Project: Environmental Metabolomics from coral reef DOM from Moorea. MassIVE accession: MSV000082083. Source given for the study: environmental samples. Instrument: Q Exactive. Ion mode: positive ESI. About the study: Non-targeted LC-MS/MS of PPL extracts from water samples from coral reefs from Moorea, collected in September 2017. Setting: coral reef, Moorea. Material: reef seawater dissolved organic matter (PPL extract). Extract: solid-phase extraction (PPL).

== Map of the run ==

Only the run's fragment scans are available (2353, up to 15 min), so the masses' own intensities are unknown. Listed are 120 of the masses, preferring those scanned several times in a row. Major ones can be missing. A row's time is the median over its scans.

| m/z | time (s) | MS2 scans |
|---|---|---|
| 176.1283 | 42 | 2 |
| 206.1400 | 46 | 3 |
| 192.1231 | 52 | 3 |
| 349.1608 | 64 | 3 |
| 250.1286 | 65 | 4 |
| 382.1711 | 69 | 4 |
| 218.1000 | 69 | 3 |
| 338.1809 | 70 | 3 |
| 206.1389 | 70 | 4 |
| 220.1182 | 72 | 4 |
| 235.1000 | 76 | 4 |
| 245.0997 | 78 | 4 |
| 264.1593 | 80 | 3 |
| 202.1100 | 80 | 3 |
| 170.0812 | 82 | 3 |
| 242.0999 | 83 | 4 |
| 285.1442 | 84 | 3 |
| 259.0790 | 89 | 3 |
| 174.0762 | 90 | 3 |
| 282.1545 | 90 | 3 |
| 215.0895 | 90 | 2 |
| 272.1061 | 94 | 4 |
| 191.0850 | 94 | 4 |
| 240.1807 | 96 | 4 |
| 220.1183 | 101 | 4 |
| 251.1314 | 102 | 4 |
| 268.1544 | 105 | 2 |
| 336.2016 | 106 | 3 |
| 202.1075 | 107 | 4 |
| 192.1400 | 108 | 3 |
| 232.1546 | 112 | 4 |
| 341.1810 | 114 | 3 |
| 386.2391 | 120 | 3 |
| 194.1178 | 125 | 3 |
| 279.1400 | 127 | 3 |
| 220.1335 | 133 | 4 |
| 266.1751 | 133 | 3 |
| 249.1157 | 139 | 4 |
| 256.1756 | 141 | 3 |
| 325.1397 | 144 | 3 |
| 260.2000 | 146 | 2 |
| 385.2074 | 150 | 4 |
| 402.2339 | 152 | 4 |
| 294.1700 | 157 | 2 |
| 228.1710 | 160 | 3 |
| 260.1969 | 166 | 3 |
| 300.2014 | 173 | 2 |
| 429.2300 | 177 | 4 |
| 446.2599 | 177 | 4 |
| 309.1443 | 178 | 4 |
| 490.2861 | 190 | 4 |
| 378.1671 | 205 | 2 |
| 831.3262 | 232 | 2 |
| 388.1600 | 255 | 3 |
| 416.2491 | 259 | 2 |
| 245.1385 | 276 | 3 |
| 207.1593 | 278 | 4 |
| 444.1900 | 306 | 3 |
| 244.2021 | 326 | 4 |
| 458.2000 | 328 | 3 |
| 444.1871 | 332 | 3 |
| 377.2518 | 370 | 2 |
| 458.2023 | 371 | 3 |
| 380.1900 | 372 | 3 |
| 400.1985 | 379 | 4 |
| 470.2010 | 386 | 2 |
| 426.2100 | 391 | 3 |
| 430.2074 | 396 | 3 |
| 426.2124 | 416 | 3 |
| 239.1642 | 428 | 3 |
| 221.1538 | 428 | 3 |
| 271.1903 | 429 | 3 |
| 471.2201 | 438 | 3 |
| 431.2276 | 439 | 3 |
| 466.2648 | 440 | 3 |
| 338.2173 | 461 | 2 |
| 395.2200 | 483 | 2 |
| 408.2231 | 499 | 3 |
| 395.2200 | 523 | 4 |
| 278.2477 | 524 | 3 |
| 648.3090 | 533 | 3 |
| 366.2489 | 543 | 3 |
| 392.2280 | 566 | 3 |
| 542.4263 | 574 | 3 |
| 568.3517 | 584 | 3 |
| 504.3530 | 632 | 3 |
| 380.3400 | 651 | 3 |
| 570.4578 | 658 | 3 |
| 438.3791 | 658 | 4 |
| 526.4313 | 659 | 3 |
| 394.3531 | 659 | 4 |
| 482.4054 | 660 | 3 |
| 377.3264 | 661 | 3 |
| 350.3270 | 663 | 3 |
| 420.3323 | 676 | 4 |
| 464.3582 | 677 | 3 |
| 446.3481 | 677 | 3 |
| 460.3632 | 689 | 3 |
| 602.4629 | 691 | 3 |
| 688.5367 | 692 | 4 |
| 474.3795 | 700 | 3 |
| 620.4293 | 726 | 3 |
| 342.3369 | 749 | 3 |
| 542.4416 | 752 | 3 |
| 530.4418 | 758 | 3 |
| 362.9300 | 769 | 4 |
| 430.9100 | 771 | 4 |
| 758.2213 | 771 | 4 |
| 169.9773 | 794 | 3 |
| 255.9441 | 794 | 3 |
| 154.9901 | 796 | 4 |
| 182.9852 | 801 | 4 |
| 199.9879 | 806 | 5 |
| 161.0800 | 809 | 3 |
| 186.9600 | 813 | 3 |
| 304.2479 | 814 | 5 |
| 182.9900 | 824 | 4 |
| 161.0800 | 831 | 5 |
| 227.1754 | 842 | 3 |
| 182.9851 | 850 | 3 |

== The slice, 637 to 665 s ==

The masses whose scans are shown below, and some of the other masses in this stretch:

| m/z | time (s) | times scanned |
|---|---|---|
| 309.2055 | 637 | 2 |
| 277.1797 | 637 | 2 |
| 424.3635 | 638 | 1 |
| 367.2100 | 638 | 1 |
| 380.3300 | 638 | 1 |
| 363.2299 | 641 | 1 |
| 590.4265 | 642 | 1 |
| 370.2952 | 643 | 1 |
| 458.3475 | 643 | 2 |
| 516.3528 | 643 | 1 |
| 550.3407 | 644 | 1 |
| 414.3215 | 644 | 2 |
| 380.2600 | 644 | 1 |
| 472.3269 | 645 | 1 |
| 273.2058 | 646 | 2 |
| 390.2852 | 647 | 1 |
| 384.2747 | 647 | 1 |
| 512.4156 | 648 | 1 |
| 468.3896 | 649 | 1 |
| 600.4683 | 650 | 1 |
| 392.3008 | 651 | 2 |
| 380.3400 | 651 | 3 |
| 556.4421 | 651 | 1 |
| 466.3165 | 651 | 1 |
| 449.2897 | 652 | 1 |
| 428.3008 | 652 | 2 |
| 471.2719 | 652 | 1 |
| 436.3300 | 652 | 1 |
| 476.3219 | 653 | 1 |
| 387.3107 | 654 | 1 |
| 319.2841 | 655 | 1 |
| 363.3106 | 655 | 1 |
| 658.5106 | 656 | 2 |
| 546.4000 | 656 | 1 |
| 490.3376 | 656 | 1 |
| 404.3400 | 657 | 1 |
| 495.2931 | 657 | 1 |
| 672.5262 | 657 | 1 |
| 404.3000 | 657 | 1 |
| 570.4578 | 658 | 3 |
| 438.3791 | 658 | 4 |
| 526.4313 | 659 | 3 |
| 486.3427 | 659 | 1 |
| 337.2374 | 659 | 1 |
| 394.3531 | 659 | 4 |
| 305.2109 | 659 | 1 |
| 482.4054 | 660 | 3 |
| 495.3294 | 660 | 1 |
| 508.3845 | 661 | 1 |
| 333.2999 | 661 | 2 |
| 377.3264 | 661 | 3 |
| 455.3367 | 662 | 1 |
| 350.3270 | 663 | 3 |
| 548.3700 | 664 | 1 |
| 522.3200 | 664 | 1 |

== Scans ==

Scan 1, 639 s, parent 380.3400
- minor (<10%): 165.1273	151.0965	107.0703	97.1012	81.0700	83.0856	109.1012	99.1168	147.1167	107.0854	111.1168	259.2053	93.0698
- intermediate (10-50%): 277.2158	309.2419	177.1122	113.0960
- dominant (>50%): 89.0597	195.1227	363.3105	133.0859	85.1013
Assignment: Small ions: 165.1273 C11H17O+, 151.0965 C6H15O4+, 133.0859 C6H13O3+, 113.0960 C7H13O+, 107.0703 C4H11O3+, 97.1012 C7H13+, 89.0597 C4H9O2+, 85.1013 C6H13+, 83.0856 C6H11+, 81.0700 C6H9+.

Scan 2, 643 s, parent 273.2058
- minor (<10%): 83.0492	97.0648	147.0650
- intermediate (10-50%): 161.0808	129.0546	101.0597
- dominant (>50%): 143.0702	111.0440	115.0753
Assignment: Ion C15H29O4+, likely [M+H]+ of C15H28O4; structure open. Likely class: Fatty Acyls.
Fragment ions:
161.0808 C7H13O4+
143.0702 C7H11O3+
129.0546 C6H9O3+
115.0753 C6H11O2+
111.0440 C6H7O2+
101.0597 C5H9O2+
97.0648 C6H9O+
83.0492 C5H7O+

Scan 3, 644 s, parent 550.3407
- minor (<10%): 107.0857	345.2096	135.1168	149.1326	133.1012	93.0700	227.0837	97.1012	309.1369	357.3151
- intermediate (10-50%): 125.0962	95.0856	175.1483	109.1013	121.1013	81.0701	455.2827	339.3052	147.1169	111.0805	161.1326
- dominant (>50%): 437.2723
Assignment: Tentative composition C27H52NO8S+.
Fragment ions:
455.2827 C25H43O5S+
437.2723 C25H41O4S+
357.3151 C25H41O+
345.2096 C18H33O4S+
339.3052 C25H39+
309.1369 C13H25O6S+
175.1483 C13H19+
161.1326 C12H17+
149.1326 C11H17+
147.1169 C11H15+
135.1168 C10H15+
133.1012 C10H13+
125.0962 C8H13O+
121.1013 C9H13+
111.0805 C7H11O+
109.1013 C8H13+
107.0857 C8H11+
97.1012 C7H13+
95.0856 C7H11+
93.0700 C7H9+
81.0701 C6H9+

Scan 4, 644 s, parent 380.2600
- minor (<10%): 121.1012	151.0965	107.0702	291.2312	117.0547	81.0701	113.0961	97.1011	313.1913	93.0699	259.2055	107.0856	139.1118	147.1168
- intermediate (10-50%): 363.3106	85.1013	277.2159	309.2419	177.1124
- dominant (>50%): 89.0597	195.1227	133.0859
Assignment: Small ions: 151.0965 C6H15O4+, 133.0859 C6H13O3+, 121.1012 C9H13+, 117.0547 C5H9O3+, 113.0961 C7H13O+, 107.0856 C8H11+, 107.0702 C4H11O3+, 97.1011 C7H13+, 93.0699 C7H9+, 89.0597 C4H9O2+, 85.1013 C6H13+, 81.0701 C6H9+.

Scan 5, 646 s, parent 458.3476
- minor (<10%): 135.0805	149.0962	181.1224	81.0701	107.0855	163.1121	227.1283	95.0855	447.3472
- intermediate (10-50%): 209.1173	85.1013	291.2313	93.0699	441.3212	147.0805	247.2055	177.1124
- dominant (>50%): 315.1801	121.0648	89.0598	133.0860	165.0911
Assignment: Ion C25H48NO6+, likely [M+NH4]+ of C25H44O6; structure open. Likely class: Benzene and substituted derivatives.
Ranked candidates for C25H44O6 [M+NH4]+:
CCCCCCC(C)(C)c1ccc(OCCOCCOCCOCCOCCO)cc1 0.28
CCCCCCCCCc1ccc(OCCOCCOCCOCCOCCO)cc1 0.14
not listed 0.58
Fragment ions:
441.3212 C25H45O6+
315.1801 C16H27O6+
247.2055 C17H27O+
227.1283 C12H19O4+
209.1173 C12H17O3+
181.1224 C11H17O2+
165.0911 C10H13O2+
163.1121 C11H15O+
149.0962 C10H13O+
147.0805 C10H11O+
135.0805 C9H11O+
121.0648 C8H9O+
107.0855 C8H11+
95.0855 C7H11+
93.0699 C7H9+
85.1013 C6H13+
81.0701 C6H9+

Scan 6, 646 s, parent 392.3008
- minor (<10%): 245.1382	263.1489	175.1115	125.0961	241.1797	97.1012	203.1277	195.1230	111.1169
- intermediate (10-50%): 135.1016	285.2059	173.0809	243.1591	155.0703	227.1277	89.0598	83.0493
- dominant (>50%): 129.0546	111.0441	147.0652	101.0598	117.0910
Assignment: Ion C20H42NO6+, likely [M+NH4]+ of C20H38O6; structure open.
Fragment ions:
263.1489 C12H23O6+
203.1277 C10H19O4+
195.1230 C8H19O5+
175.1115 C12H15O+
173.0809 C8H13O4+
155.0703 C8H11O3+
147.0652 C6H11O4+
135.1016 C6H15O3+
129.0546 C6H9O3+
125.0961 C8H13O+
117.0910 C6H13O2+
111.0441 C6H7O2+
101.0598 C5H9O2+
97.1012 C7H13+
89.0598 C4H9O2+
83.0493 C5H7O+

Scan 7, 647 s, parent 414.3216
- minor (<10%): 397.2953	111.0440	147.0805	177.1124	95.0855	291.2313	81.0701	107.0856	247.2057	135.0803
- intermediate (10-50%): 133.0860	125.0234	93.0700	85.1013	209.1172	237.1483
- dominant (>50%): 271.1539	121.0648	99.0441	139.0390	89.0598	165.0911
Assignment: Composition C23H44NO5+; not identified further.
Fragment ions:
397.2953 C23H41O5+
271.1539 C14H23O5+
209.1172 C12H17O3+
165.0911 C10H13O2+
147.0805 C10H11O+
139.0390 C7H7O3+
135.0803 C9H11O+
125.0234 C6H5O3+
121.0648 C8H9O+
111.0440 C6H7O2+
107.0856 C8H11+
99.0441 C5H7O2+
95.0855 C7H11+
93.0700 C7H9+
85.1013 C6H13+
81.0701 C6H9+

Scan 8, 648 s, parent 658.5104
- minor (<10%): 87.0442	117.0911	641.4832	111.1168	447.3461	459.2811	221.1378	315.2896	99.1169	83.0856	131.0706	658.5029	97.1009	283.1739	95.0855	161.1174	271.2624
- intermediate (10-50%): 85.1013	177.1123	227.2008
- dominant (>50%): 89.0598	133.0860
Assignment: Tentatively C13-Alcohol-10-ethoxylate, CCCCCCCCCCCCCOCCOCCOCCOCCOCCOCCOCCOCCOCCOCCO or a related isomer (C33H68O11, [M+NH4]+). Likely class: Organooxygen compounds.
Ranked candidates for C33H68O11 [M+NH4]+:
C13-Alcohol-10-ethoxylate, CCCCCCCCCCCCCOCCOCCOCCOCCOCCOCCOCCOCCOCCOCCO 0.41
CC(C)CCCCCCCCCCOCCOCCOCCOCCOCCOCCOCCOCCOCCOCCO 0.05
not listed 0.54
Fragment ions:
658.5029 C33H72NO11+ (precursor)
641.4832 C33H69O11+
227.2008 C14H27O2+
177.1123 C8H17O4+
133.0860 C6H13O3+
117.0911 C6H13O2+
111.1168 C8H15+
89.0598 C4H9O2+
87.0442 C4H7O2+
85.1013 C6H13+

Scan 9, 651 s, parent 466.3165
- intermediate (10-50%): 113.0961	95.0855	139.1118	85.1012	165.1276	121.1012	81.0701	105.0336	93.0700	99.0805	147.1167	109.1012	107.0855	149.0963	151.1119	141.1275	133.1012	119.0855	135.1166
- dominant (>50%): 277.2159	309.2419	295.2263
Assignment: Composition C26H44NO6+; not identified further.
Fragment ions:
309.2419 C19H33O3+
295.2263 C18H31O3+
277.2159 C18H29O2+
165.1276 C11H17O+
151.1119 C10H15O+
149.0963 C10H13O+
147.1167 C11H15+
141.1275 C9H17O+
139.1118 C9H15O+
135.1166 C10H15+
133.1012 C10H13+
121.1012 C9H13+
119.0855 C9H11+
113.0961 C7H13O+
109.1012 C8H13+
107.0855 C8H11+
105.0336 C7H5O+
99.0805 C6H11O+
95.0855 C7H11+
93.0700 C7H9+
85.1012 C6H13+
81.0701 C6H9+

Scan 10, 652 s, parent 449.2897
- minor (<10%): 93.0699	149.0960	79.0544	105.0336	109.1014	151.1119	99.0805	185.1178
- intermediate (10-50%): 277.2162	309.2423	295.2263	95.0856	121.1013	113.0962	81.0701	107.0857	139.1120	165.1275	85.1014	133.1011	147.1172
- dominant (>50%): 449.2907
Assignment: Composition C26H41O6+; not identified further.
Fragment ions:
449.2907 C26H41O6+ (precursor)
309.2423 C19H33O3+
295.2263 C18H31O3+
277.2162 C18H29O2+
185.1178 C10H17O3+
165.1275 C11H17O+
151.1119 C10H15O+
149.0960 C10H13O+
147.1172 C11H15+
139.1120 C9H15O+
133.1011 C10H13+
121.1013 C9H13+
113.0962 C7H13O+
109.1014 C8H13+
107.0857 C8H11+
105.0336 C7H5O+
99.0805 C6H11O+
95.0856 C7H11+
93.0699 C7H9+
85.1014 C6H13+
81.0701 C6H9+
79.0544 C6H7+

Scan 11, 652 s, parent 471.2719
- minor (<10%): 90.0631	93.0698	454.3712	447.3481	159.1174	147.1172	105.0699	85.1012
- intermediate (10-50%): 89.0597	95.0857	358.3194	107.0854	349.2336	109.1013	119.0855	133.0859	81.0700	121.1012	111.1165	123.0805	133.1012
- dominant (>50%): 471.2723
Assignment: Ion C26H40NaO6+, likely [M+Na]+ of C26H40O6; structure open.
Fragment ions:
471.2723 C26H40NaO6+ (precursor)
159.1174 C12H15+
147.1172 C11H15+
133.1012 C10H13+
123.0805 C8H11O+
121.1012 C9H13+
119.0855 C9H11+
111.1165 C8H15+
109.1013 C8H13+
107.0854 C8H11+
105.0699 C8H9+
95.0857 C7H11+
93.0698 C7H9+
85.1012 C6H13+
81.0700 C6H9+

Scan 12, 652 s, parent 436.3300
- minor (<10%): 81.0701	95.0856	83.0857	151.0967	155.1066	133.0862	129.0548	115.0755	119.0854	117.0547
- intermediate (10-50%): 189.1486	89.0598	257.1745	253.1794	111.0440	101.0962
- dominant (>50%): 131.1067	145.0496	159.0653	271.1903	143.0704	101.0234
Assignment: Small ions: 159.0653 C7H11O4+, 155.1066 C9H15O2+, 151.0967 C6H15O4+, 145.0496 C6H9O4+, 143.0704 C7H11O3+, 133.0862 C6H13O3+, 131.1067 C7H15O2+, 129.0548 C6H9O3+, 119.0854 C9H11+, 117.0547 C5H9O3+, 115.0755 C6H11O2+, 111.0440 C6H7O2+, 101.0962 C6H13O+, 101.0234 C4H5O3+, 95.0856 C7H11+, 89.0598 C4H9O2+, 83.0857 C6H11+, 81.0701 C6H9+.

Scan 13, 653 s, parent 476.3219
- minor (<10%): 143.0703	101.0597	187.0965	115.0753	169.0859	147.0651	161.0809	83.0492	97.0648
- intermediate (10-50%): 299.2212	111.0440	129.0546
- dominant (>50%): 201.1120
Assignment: Ion C24H46NO8+, likely [M+NH4]+ of C24H42O8; structure open.
Fragment ions:
299.2212 C17H31O4+
201.1120 C10H17O4+
187.0965 C9H15O4+
169.0859 C9H13O3+
161.0809 C7H13O4+
147.0651 C6H11O4+
143.0703 C7H11O3+
129.0546 C6H9O3+
115.0753 C6H11O2+
111.0440 C6H7O2+
101.0597 C5H9O2+
83.0492 C5H7O+

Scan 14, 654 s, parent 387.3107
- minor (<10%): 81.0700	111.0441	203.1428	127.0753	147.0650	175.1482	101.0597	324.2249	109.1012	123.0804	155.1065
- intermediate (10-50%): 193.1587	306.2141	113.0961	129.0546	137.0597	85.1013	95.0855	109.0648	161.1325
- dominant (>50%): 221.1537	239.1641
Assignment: Composition C22H43O5+; not identified further. This scan alone may not settle the call.

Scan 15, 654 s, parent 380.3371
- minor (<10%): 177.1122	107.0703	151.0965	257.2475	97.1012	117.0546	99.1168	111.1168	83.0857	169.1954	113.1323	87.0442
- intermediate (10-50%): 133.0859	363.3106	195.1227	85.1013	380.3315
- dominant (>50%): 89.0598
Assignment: [M+NH4]+ of C20H42O5; probably 3,6,9,12-Tetraoxatetracosan-1-ol, CCCCCCCCCCCCOCCOCCOCCOCCO or a near isomer. Likely class: Organooxygen compounds.
Fragment ions:
363.3106 C20H43O5+
195.1227 C8H19O5+
151.0965 C6H15O4+
107.0703 C4H11O3+
85.1013 C6H13+

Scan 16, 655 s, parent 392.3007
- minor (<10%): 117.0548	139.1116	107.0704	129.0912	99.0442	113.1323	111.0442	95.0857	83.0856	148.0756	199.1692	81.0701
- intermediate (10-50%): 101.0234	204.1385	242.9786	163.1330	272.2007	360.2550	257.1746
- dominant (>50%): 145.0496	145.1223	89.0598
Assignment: Composition C20H42NO6+; not identified further.
Fragment ions:
204.1385 C13H18NO+
199.1692 C12H23O2+
163.1330 C8H19O3+
145.1223 C8H17O2+
145.0496 C6H9O4+
139.1116 C9H15O+
129.0912 C7H13O2+
117.0548 C5H9O3+
113.1323 C8H17+
111.0442 C6H7O2+
107.0704 C4H11O3+
101.0234 C4H5O3+
99.0442 C5H7O2+
95.0857 C7H11+
89.0598 C4H9O2+
83.0856 C6H11+
81.0701 C6H9+

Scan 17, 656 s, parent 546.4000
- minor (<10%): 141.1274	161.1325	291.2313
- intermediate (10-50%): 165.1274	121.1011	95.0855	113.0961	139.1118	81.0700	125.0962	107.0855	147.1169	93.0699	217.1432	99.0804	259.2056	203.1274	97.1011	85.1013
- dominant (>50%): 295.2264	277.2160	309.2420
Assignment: Ion C29H56NO8+, likely [M+NH4]+ of C29H52O8; structure open.
Fragment ions:
309.2420 C19H33O3+
295.2264 C18H31O3+
291.2313 C19H31O2+
277.2160 C18H29O2+
259.2056 C18H27O+
217.1432 C11H21O4+
203.1274 C10H19O4+
165.1274 C11H17O+
161.1325 C12H17+
147.1169 C11H15+
141.1274 C9H17O+
139.1118 C9H15O+
125.0962 C8H13O+
121.1011 C9H13+
113.0961 C7H13O+
107.0855 C8H11+
99.0804 C6H11O+
97.1011 C7H13+
95.0855 C7H11+
93.0699 C7H9+
85.1013 C6H13+
81.0700 C6H9+

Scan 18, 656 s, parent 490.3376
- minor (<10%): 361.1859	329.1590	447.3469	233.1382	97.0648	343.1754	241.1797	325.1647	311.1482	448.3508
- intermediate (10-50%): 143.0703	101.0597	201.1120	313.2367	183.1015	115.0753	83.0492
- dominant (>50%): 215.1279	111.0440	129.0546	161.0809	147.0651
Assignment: Ion C25H48NO8+, likely [M+NH4]+ of C25H44O8; structure open.
Fragment ions:
361.1859 C17H29O8+
313.2367 C18H33O4+
215.1279 C11H19O4+
201.1120 C10H17O4+
183.1015 C10H15O3+
161.0809 C7H13O4+
147.0651 C6H11O4+
143.0703 C7H11O3+
129.0546 C6H9O3+
115.0753 C6H11O2+
111.0440 C6H7O2+
101.0597 C5H9O2+
83.0492 C5H7O+

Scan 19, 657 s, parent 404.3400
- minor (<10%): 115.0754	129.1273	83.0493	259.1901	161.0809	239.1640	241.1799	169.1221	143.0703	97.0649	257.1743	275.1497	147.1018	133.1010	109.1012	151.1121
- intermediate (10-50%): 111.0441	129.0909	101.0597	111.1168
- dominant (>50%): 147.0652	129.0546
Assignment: Small ions: 147.0652 C6H11O4+, 129.1273 C8H17O+, 129.0909 C7H13O2+, 129.0546 C6H9O3+, 115.0754 C6H11O2+, 111.1168 C8H15+, 111.0441 C6H7O2+, 101.0597 C5H9O2+.

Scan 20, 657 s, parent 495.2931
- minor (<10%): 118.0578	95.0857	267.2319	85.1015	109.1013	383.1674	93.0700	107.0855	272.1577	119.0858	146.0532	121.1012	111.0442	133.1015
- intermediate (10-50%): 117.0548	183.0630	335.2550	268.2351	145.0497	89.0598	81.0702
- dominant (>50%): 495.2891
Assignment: Elutes with scan 18, and the two masses fit one molecule, C25H44O8, as [M+NH4]+ there and [M+Na]+ here. Without that clue: Ranked ion formulas (unconfirmed): C25H44NaO8+ 0.14. Small ions: 145.0497 C6H9O4+, 133.1015 C10H13+, 121.1012 C9H13+, 119.0858 C9H11+, 117.0548 C5H9O3+, 111.0442 C6H7O2+, 109.1013 C8H13+, 107.0855 C8H11+, 95.0857 C7H11+, 93.0700 C7H9+, 89.0598 C4H9O2+, 85.1015 C6H13+, 81.0702 C6H9+.

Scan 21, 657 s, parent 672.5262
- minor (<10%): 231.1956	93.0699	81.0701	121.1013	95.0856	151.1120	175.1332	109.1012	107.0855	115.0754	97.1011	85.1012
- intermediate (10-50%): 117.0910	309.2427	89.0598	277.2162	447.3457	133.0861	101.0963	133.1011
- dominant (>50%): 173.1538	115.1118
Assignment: Ion C34H74NO11+, likely [M+NH4]+ of C34H70O11; structure open. Likely class: Organooxygen compounds.
Ranked candidates for C34H70O11 [M+NH4]+:
CCCCOC(C)COC(C)COC(C)COC(C)COC(C)COC(C)COC(C)COC(C)COC(C)COC(C)CO 0.15
CCCCOCC(C)OCC(C)OCC(C)OCC(C)OCC(C)OCC(C)OCC(C)OCC(C)OCC(C)OCC(C)O (in silico) 0.12
not listed 0.73
Fragment ions:
309.2427 C19H33O3+
277.2162 C18H29O2+
231.1956 C13H27O3+
175.1332 C9H19O3+
173.1538 C10H21O2+
151.1120 C10H15O+
133.1011 C10H13+
133.0861 C6H13O3+
121.1013 C9H13+
117.0910 C6H13O2+
115.1118 C7H15O+
115.0754 C6H11O2+
109.1012 C8H13+
107.0855 C8H11+
101.0963 C6H13O+
97.1011 C7H13+
95.0856 C7H11+
93.0699 C7H9+
89.0598 C4H9O2+
85.1012 C6H13+
81.0701 C6H9+

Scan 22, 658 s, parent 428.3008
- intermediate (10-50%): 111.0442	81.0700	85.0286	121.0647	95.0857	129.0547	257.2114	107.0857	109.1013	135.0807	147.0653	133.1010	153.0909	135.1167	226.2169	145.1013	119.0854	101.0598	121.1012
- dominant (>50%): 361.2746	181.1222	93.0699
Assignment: Tentative composition C23H42NO6+.
Fragment ions:
257.2114 C15H29O3+
226.2169 C14H28NO+
181.1222 C11H17O2+
153.0909 C9H13O2+
147.0653 C6H11O4+
145.1013 C11H13+
135.1167 C10H15+
135.0807 C9H11O+
133.1010 C10H13+
129.0547 C6H9O3+
121.1012 C9H13+
121.0647 C8H9O+
119.0854 C9H11+
111.0442 C6H7O2+
109.1013 C8H13+
107.0857 C8H11+
101.0598 C5H9O2+
95.0857 C7H11+
93.0699 C7H9+
85.0286 C4H5O2+
81.0700 C6H9+

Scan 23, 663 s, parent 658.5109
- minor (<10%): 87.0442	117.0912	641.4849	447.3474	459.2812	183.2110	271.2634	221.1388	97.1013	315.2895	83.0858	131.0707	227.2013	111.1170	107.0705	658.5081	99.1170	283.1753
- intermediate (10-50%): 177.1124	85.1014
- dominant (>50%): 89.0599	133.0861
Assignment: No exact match. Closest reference: Polidocanol, CCCCCCCCCCCCOCCOCCOCCOCCOCCOCCOCCOCCOCCO ([M+NH4]+ 600.4681), shifted by +58.0419 (+C3H6O). Ion C33H72NO11+, neutral C33H68O11. The link is tentative.
Fragment ions:
658.5081 C33H72NO11+ (precursor)
641.4849 C33H69O11+
315.2895 C19H39O3+
283.1753 C12H27O7+
271.2634 C17H35O2+
221.1388 C10H21O5+
177.1124 C8H17O4+
133.0861 C6H13O3+
131.0707 C6H11O3+
117.0912 C6H13O2+
111.1170 C8H15+
107.0705 C4H11O3+
99.1170 C7H15+
97.1013 C7H13+
89.0599 C4H9O2+
87.0442 C4H7O2+
85.1014 C6H13+
83.0858 C6H11+

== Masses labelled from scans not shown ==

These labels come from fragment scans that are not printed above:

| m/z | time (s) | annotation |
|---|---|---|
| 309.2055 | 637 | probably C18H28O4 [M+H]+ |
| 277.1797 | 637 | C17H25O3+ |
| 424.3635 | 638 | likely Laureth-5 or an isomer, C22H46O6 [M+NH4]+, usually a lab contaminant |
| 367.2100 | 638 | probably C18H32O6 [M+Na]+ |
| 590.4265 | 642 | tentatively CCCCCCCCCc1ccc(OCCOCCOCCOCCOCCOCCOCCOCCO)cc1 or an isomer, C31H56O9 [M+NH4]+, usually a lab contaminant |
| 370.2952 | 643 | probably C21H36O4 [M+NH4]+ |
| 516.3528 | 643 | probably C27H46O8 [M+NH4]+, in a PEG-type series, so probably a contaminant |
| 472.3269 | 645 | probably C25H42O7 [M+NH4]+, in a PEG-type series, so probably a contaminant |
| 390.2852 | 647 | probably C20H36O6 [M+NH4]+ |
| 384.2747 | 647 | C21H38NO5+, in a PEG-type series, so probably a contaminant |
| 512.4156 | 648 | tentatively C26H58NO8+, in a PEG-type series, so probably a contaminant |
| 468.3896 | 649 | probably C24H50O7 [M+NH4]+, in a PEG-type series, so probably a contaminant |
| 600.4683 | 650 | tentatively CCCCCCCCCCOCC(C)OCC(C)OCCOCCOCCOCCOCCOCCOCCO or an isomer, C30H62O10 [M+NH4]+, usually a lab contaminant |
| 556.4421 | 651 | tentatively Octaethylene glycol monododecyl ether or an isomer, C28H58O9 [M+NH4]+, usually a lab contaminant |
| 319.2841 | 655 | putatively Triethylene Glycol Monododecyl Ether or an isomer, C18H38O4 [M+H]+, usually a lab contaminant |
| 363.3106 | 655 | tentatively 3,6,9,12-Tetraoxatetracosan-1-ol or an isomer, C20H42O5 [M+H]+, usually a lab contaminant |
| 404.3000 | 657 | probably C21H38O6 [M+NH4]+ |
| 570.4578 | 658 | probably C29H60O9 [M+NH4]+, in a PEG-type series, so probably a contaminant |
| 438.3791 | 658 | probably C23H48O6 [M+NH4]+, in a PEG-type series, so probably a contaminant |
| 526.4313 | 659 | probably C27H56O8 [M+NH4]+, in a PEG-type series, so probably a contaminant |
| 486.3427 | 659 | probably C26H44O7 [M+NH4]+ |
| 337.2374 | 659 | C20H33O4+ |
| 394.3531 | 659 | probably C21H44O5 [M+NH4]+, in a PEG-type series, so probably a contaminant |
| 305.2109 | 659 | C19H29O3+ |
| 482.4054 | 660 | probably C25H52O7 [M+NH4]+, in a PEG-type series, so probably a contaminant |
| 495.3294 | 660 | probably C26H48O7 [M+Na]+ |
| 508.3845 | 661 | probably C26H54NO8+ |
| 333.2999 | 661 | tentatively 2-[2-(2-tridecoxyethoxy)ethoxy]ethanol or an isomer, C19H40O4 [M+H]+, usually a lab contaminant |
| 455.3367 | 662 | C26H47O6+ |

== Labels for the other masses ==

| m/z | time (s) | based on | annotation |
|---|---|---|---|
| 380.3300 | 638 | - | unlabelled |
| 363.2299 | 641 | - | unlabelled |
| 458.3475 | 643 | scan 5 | probably C25H44O6 [M+NH4]+ |
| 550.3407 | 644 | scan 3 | tentatively C27H52NO8S+ |
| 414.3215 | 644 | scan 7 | C23H44NO5+ |
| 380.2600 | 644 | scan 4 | unlabelled |
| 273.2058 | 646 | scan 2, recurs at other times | probably C15H28O4 [M+H]+ (perhaps background, or a peak's tail) |
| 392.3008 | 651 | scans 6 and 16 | probably C20H38O6 [M+NH4]+ |
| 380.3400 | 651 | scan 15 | likely 3,6,9,12-Tetraoxatetracosan-1-ol or an isomer, C20H42O5 [M+NH4]+, usually a lab contaminant |
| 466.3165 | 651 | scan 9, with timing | probably [M+NH4]+ of the molecule that gives 471.2719 (C26H40O6) |
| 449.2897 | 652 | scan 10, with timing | probably [M+H]+ of the molecule that gives 471.2719 (C26H40O6) |
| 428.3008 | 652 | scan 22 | tentatively C23H42NO6+, in a PEG-type series, so probably a contaminant |
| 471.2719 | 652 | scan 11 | probably C26H40O6 [M+Na]+ |
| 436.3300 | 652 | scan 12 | unlabelled |
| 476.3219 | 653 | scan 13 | probably C24H42O8 [M+NH4]+ |
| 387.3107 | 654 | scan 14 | probably C22H43O5+ |
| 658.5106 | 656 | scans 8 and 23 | tentatively C13-Alcohol-10-ethoxylate or an isomer, C33H68O11 [M+NH4]+, usually a lab contaminant |
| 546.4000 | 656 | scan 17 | probably C29H52O8 [M+NH4]+ |
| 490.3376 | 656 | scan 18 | probably C25H44O8 [M+NH4]+ |
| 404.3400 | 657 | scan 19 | unlabelled |
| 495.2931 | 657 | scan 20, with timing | probably [M+Na]+ of the molecule that gives 490.3376 (C25H44O8) |
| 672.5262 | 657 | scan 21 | probably C34H70O11 [M+NH4]+, in a PEG-type series, so probably a contaminant |
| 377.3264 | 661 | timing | probably [M+H]+ of the molecule that gives 394.3531 (C21H44O5), in a PEG-type series, so probably a contaminant |
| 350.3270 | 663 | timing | probably [M+NH4]+ of the molecule that gives 333.2999 (tentatively 2-[2-(2-tridecoxyethoxy)ethoxy]ethanol or an isomer), usually a lab contaminant |
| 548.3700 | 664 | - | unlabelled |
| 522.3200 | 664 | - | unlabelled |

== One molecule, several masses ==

- At 652 s, 3 masses probably come from one molecule, C26H40O6: 471.2719 [M+Na]+, 449.2897 [M+H]+ and 466.3165 [M+NH4]+.
- At 656 s, 2 masses probably come from one molecule, C25H44O8: 490.3376 [M+NH4]+ and 495.2931 [M+Na]+.
- At 659 s, 2 masses probably come from one molecule, C21H44O5, in a PEG-type series, so probably a contaminant: 394.3531 [M+NH4]+ and 377.3264 [M+H]+.
- At 661 s, 2 masses probably come from one molecule, tentatively 2-[2-(2-tridecoxyethoxy)ethoxy]ethanol or an isomer (C19H40O4), usually a lab contaminant: 333.2999 [M+H]+ and 350.3270 [M+NH4]+.